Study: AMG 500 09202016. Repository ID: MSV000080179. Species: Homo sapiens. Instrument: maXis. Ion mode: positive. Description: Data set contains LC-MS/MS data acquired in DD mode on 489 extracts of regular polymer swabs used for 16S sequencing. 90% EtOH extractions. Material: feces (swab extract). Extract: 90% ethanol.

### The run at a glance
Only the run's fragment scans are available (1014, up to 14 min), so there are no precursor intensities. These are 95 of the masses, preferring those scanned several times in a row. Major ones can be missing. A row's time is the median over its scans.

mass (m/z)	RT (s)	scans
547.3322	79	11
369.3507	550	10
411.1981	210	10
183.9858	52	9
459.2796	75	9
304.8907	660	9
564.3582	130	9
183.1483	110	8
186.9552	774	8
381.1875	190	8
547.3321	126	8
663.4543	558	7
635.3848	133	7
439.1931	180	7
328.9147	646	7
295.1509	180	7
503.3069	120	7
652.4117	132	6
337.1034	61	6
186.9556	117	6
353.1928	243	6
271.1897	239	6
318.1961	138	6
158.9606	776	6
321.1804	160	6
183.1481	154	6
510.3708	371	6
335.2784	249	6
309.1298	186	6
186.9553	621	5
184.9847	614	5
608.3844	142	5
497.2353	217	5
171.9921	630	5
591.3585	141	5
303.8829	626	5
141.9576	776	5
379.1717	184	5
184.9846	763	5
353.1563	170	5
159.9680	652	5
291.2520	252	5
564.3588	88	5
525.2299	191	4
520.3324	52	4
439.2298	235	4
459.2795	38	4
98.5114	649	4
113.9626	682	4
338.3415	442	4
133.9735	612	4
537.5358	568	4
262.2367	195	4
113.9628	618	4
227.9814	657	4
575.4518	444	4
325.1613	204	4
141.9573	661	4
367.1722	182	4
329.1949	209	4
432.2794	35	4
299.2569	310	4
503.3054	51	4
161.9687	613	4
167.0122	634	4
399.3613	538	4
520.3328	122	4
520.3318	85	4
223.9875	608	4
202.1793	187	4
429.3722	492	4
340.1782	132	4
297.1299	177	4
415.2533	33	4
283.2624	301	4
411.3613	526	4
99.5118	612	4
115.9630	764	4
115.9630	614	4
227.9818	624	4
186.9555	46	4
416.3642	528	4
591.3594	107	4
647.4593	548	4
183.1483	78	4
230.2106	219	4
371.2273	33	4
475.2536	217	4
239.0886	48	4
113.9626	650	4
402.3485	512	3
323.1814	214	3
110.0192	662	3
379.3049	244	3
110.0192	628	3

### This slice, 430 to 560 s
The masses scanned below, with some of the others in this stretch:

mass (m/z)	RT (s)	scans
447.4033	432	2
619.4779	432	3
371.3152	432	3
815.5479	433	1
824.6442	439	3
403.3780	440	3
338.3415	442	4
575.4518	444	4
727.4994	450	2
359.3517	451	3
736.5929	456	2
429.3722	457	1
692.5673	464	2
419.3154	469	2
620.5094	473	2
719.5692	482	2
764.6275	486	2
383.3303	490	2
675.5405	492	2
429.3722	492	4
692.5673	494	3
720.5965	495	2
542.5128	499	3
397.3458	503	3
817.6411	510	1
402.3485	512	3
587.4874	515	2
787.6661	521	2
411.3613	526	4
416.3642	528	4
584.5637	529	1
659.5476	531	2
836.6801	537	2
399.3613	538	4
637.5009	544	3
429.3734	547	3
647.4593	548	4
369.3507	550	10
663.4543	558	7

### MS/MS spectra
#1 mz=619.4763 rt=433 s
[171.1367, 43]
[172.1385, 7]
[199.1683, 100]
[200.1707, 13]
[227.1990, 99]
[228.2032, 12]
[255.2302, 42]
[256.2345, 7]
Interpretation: [M+H]+ of C34H66O9; probably CCCCCCCCCCCC(=O)OCCOCCOCCOCCOCCOCCOC(=O)CCCCCCCCC or a near isomer.
Peak formulas, by exact mass:
- 171.1367 = C10H19O2+
- 199.1683 = C12H23O2+
- 227.1990 = C14H27O2+
- 255.2302 = C16H31O2+

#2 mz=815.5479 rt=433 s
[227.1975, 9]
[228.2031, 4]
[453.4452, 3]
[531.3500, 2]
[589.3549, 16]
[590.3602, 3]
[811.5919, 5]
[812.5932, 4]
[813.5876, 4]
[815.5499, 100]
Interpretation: Unknown.

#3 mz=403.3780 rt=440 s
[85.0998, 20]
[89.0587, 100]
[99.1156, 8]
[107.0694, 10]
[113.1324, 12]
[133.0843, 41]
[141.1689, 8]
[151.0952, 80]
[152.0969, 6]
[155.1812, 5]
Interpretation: [M+H]+ of C24H50O4; a weak lead is 2-[2-(2-octadecoxyethoxy)ethoxy]ethanol, CCCCCCCCCCCCCCCCCCOCCOCCOCCO or something close to it. Likely class: Organooxygen compounds.
Peak formulas, by exact mass:
- 85.0998 = C6H13+
- 99.1156 = C7H15+
- 107.0694 = C4H11O3+
- 113.1324 = C8H17+
- 151.0952 = C6H15O4+

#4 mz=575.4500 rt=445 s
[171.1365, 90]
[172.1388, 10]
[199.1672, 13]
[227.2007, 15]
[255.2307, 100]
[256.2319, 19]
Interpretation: Tentative composition C32H63O8+.
Peak formulas, by exact mass:
- 171.1365 = C10H19O2+
- 199.1672 = C12H23O2+
- 255.2307 = C16H31O2+
Structure candidates for C32H62O8 [M+H]+, most likely first:
- CCCCCCCCCCCCCC(=O)OCCOCCOCCOCCOCCOC(=O)CCCCCCC (in silico): 16%
- something else: 84%

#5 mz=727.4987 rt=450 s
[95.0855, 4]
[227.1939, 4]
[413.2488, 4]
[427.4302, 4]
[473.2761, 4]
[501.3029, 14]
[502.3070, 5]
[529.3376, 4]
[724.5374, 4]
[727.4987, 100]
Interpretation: Low-mass fragments fit 95.0855 C7H11+.

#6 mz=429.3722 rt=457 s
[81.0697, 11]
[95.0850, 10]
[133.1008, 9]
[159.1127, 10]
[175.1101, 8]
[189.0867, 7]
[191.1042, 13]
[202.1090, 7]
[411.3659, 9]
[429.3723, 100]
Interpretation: Tentative composition C29H49O2+.

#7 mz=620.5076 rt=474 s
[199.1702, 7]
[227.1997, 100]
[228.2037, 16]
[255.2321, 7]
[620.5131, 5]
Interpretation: [M+NH4]+ of C34H66O8; a weak lead is CCCCCCCCCCCC(=O)OCCOCCOCCOCCOCCOC(=O)CCCCCCCCCCC or something close to it. Likely class: Fatty Acyls.
Peak formulas, by exact mass:
- 227.1997 = C14H27O2+

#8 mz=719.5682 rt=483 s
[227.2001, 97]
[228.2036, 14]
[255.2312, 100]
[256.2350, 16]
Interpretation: Tentative composition C40H79O10+. This ion alone may not settle the call.
Peak formulas, by exact mass:
- 227.2001 = C14H27O2+
- 255.2312 = C16H31O2+

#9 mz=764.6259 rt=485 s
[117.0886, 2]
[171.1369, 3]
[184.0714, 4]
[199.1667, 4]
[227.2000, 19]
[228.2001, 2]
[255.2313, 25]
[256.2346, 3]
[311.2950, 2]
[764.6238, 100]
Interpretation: Tentative composition C42H86NO10+. This ion alone may not settle the call.
Peak formulas, by exact mass:
- 171.1369 = C10H19O2+
- 199.1667 = C12H23O2+
- 227.2000 = C14H27O2+
- 255.2313 = C16H31O2+
- 764.6238 = precursor

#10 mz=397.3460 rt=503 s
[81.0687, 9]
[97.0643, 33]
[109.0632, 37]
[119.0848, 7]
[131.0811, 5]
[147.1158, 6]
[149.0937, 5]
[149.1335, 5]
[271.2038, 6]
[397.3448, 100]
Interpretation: The ion is C28H45O+.
Peak formulas, by exact mass:
- 81.0687 = C6H9+
- 97.0643 = C6H9O+
- 109.0632 = C7H9O+
- 119.0848 = C9H11+
- 147.1158 = C11H15+
- 271.2038 = C19H27O+
Structure candidates for C28H44O [M+H]+, most likely first:
- C=C(C)C(C)CCC(C)C1CCC2C3CCC4=CC(=O)CCC4(C)C3CCC12C: 10%
- C=CC(C)CCCC(C)C1CCC2C3CCC4=CC(=O)CCC4(C)C3CCC12C: 8%
- CC(C)=C(C)CCC(C)C1CCC2C3CCC4=CC(=O)CCC4(C)C3CCC12C: 6%
- CC(C)C(C)C=CC(C)C1CCC2C3CCC4=CC(=O)CCC4(C)C3CCC12C: 5%
- CCC(C=CCC1CCC2C3CCC4=CC(=O)CCC4(C)C3CCC12C)C(C)C: 5%
- something else: 66%

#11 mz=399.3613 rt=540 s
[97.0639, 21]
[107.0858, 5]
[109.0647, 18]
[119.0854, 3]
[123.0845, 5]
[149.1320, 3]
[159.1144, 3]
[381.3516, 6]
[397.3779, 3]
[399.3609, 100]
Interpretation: The ion is C28H47O+. Likely class: Steroids and steroid derivatives.
Peak formulas, by exact mass:
- 97.0639 = C6H9O+
- 109.0647 = C7H9O+
- 119.0854 = C9H11+
- 149.1320 = C11H17+
- 399.3609 = precursor
Structure candidates for C28H46O [M+H]+, most likely first:
- CCC(C)CCCC(C)C1CCC2C3CCC4=CC(=O)CCC4(C)C3CCC12C: 21%
- campest-4-en-3-one, CC(C)C(C)CCC(C)C1CCC2C3CCC4=CC(=O)CCC4(C)C3CCC12C: 10%
- CCC(CCCC1CCC2C3CCC4=CC(=O)CCC4(C)C3CCC12C)C(C)C: 5%
- CCC(CCCC(C)C)C1CCC2C3CCC4=CC(=O)CCC4(C)C3CCC12C: 5%
- CC(C)CCCC(C)C1CCC2C3C(C)CC4=CC(=O)CCC4(C)C3CCC12C: 4%
- something else: 55%

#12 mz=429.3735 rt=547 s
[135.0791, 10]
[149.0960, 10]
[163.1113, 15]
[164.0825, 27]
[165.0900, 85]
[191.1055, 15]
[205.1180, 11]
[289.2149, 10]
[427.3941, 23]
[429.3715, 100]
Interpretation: The ion is C29H49O2+.
Peak formulas, by exact mass:
- 135.0791 = C9H11O+
- 149.0960 = C10H13O+
- 163.1113 = C11H15O+
- 164.0825 = C10H12O2+•
- 165.0900 = C10H13O2+
- 191.1055 = C12H15O2+
- 289.2149 = C19H29O2+
- 429.3715 = precursor

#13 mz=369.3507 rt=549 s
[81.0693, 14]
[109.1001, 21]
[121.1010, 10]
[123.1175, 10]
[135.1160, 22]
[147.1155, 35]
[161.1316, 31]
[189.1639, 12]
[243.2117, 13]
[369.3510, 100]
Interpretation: The ion is C27H45+.
Peak formulas, by exact mass:
- 81.0693 = C6H9+
- 109.1001 = C8H13+
- 121.1010 = C9H13+
- 135.1160 = C10H15+
- 147.1155 = C11H15+
- 161.1316 = C12H17+
- 369.3510 = precursor

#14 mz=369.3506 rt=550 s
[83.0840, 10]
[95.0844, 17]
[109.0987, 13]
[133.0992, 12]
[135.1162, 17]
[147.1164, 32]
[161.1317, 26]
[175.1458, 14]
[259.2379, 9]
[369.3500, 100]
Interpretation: The ion is C27H45+. Likely class: Steroids and steroid derivatives.
Peak formulas, by exact mass:
- 83.0840 = C6H11+
- 95.0844 = C7H11+
- 133.0992 = C10H13+
- 135.1162 = C10H15+
- 147.1164 = C11H15+
- 161.1317 = C12H17+
- 175.1458 = C13H19+
- 369.3500 = precursor

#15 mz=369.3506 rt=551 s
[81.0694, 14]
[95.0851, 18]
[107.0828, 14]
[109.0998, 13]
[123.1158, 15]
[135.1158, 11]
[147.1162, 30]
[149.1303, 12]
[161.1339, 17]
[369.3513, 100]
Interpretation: The ion is C27H45+.
Peak formulas, by exact mass:
- 81.0694 = C6H9+
- 95.0851 = C7H11+
- 109.0998 = C8H13+
- 123.1158 = C9H15+
- 135.1158 = C10H15+
- 147.1162 = C11H15+
- 149.1303 = C11H17+
- 369.3513 = precursor

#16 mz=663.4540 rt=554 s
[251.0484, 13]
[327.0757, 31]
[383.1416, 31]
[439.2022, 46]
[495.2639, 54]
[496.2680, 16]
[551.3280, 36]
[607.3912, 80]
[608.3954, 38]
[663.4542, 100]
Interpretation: Tris(2,4-di-tert-butylphenyl)phosphate, C42H63O4P, [M+H]+, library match (level 2). SMILES CC(C)(C)c1ccc(OP(=O)(Oc2ccc(C(C)(C)C)cc2C(C)(C)C)Oc2ccc(C(C)(C)C)cc2C(C)(C)C)c(C(C)(C)C)c1.
Peak formulas, by exact mass:
- 327.0757 = C18H16O4P+
- 439.2022 = C26H32O4P+
- 495.2639 = C30H40O4P+
- 663.4542 = precursor

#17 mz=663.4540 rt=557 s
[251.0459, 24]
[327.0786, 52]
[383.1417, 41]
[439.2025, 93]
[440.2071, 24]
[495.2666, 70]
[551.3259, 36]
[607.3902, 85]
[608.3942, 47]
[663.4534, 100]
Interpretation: Tris(2,4-di-tert-butylphenyl)phosphate, C42H63O4P, [M+H]+, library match (level 2). SMILES CC(C)(C)c1ccc(OP(=O)(Oc2ccc(C(C)(C)C)cc2C(C)(C)C)Oc2ccc(C(C)(C)C)cc2C(C)(C)C)c(C(C)(C)C)c1.
Peak formulas, by exact mass:
- 439.2025 = C26H32O4P+
- 551.3259 = C34H48O4P+
- 607.3902 = C38H56O4P+
- 608.3942 = C38H57O4P+•
- 663.4534 = precursor

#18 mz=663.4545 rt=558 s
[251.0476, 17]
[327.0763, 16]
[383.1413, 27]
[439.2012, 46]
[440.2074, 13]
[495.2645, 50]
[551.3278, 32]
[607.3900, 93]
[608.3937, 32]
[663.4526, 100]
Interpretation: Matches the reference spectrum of Tris(2,4-di-tert-butylphenyl)phosphate. Formula C42H63O4P, ion [M+H]+, structure CC(C)(C)c1ccc(OP(=O)(Oc2ccc(C(C)(C)C)cc2C(C)(C)C)Oc2ccc(C(C)(C)C)cc2C(C)(C)C)c(C(C)(C)C)c1.
Peak formulas, by exact mass:
- 439.2012 = C26H32O4P+
- 495.2645 = C30H40O4P+
- 551.3278 = C34H48O4P+
- 607.3900 = C38H56O4P+
- 663.4526 = precursor

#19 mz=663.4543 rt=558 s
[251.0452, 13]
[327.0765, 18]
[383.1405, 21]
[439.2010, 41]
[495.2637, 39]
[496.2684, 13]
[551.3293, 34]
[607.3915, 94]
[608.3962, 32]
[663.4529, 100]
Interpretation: [M+H]+, C42H63O4P, CC(C)(C)c1ccc(OP(=O)(Oc2ccc(C(C)(C)C)cc2C(C)(C)C)Oc2ccc(C(C)(C)C)cc2C(C)(C)C)c(C(C)(C)C)c1, Tris(2,4-di-tert-butylphenyl)phosphate [level 2].
Peak formulas, by exact mass:
- 439.2010 = C26H32O4P+
- 495.2637 = C30H40O4P+
- 663.4529 = precursor

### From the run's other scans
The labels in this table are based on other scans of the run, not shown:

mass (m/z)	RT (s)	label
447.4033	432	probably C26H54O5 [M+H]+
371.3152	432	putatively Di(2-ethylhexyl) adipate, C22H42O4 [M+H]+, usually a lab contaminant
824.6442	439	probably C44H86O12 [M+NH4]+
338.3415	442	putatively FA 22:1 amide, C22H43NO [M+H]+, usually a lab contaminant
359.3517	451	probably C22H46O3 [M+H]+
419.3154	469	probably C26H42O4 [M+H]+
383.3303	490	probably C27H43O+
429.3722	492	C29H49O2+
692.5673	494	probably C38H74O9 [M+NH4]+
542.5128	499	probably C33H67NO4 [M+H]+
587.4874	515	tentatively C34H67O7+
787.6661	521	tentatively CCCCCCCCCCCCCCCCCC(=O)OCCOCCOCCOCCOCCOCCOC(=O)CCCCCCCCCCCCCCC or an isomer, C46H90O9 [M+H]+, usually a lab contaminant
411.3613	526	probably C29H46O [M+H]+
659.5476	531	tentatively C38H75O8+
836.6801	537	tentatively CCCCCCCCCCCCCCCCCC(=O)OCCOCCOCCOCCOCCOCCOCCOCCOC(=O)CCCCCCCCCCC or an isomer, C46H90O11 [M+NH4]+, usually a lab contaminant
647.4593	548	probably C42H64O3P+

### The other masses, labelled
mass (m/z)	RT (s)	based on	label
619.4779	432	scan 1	likely CCCCCCCCCCCC(=O)OCCOCCOCCOCCOCCOCCOC(=O)CCCCCCCCC or an isomer, C34H66O9 [M+H]+, usually a lab contaminant
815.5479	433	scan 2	no label
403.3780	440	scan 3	tentatively 2-[2-(2-octadecoxyethoxy)ethoxy]ethanol or an isomer, C24H50O4 [M+H]+, usually a lab contaminant
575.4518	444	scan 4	tentatively C32H63O8+
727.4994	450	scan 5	no label
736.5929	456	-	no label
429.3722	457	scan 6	tentatively C29H49O2+
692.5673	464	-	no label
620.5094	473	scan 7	tentatively CCCCCCCCCCCC(=O)OCCOCCOCCOCCOCCOC(=O)CCCCCCCCCCC or an isomer, C34H66O8 [M+NH4]+, usually a lab contaminant
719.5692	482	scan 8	tentatively C40H79O10+
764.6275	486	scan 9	tentatively C42H86NO10+
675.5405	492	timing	probably [M+H]+ of the molecule that gives 692.5673 (C38H74O9)
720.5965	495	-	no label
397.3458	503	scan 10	C28H45O+
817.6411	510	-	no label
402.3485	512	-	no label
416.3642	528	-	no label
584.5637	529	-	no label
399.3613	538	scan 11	C28H47O+
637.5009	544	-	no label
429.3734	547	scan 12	C29H49O2+
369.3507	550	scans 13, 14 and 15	C27H45+
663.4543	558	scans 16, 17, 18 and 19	putatively Tris(2,4-di-tert-butylphenyl)phosphate, C42H63O4P [M+H]+, usually a lab contaminant

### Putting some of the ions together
- At 494 s, 2 masses probably come from one molecule, C38H74O9: 692.5673 [M+NH4]+ and 675.5405 [M+H]+.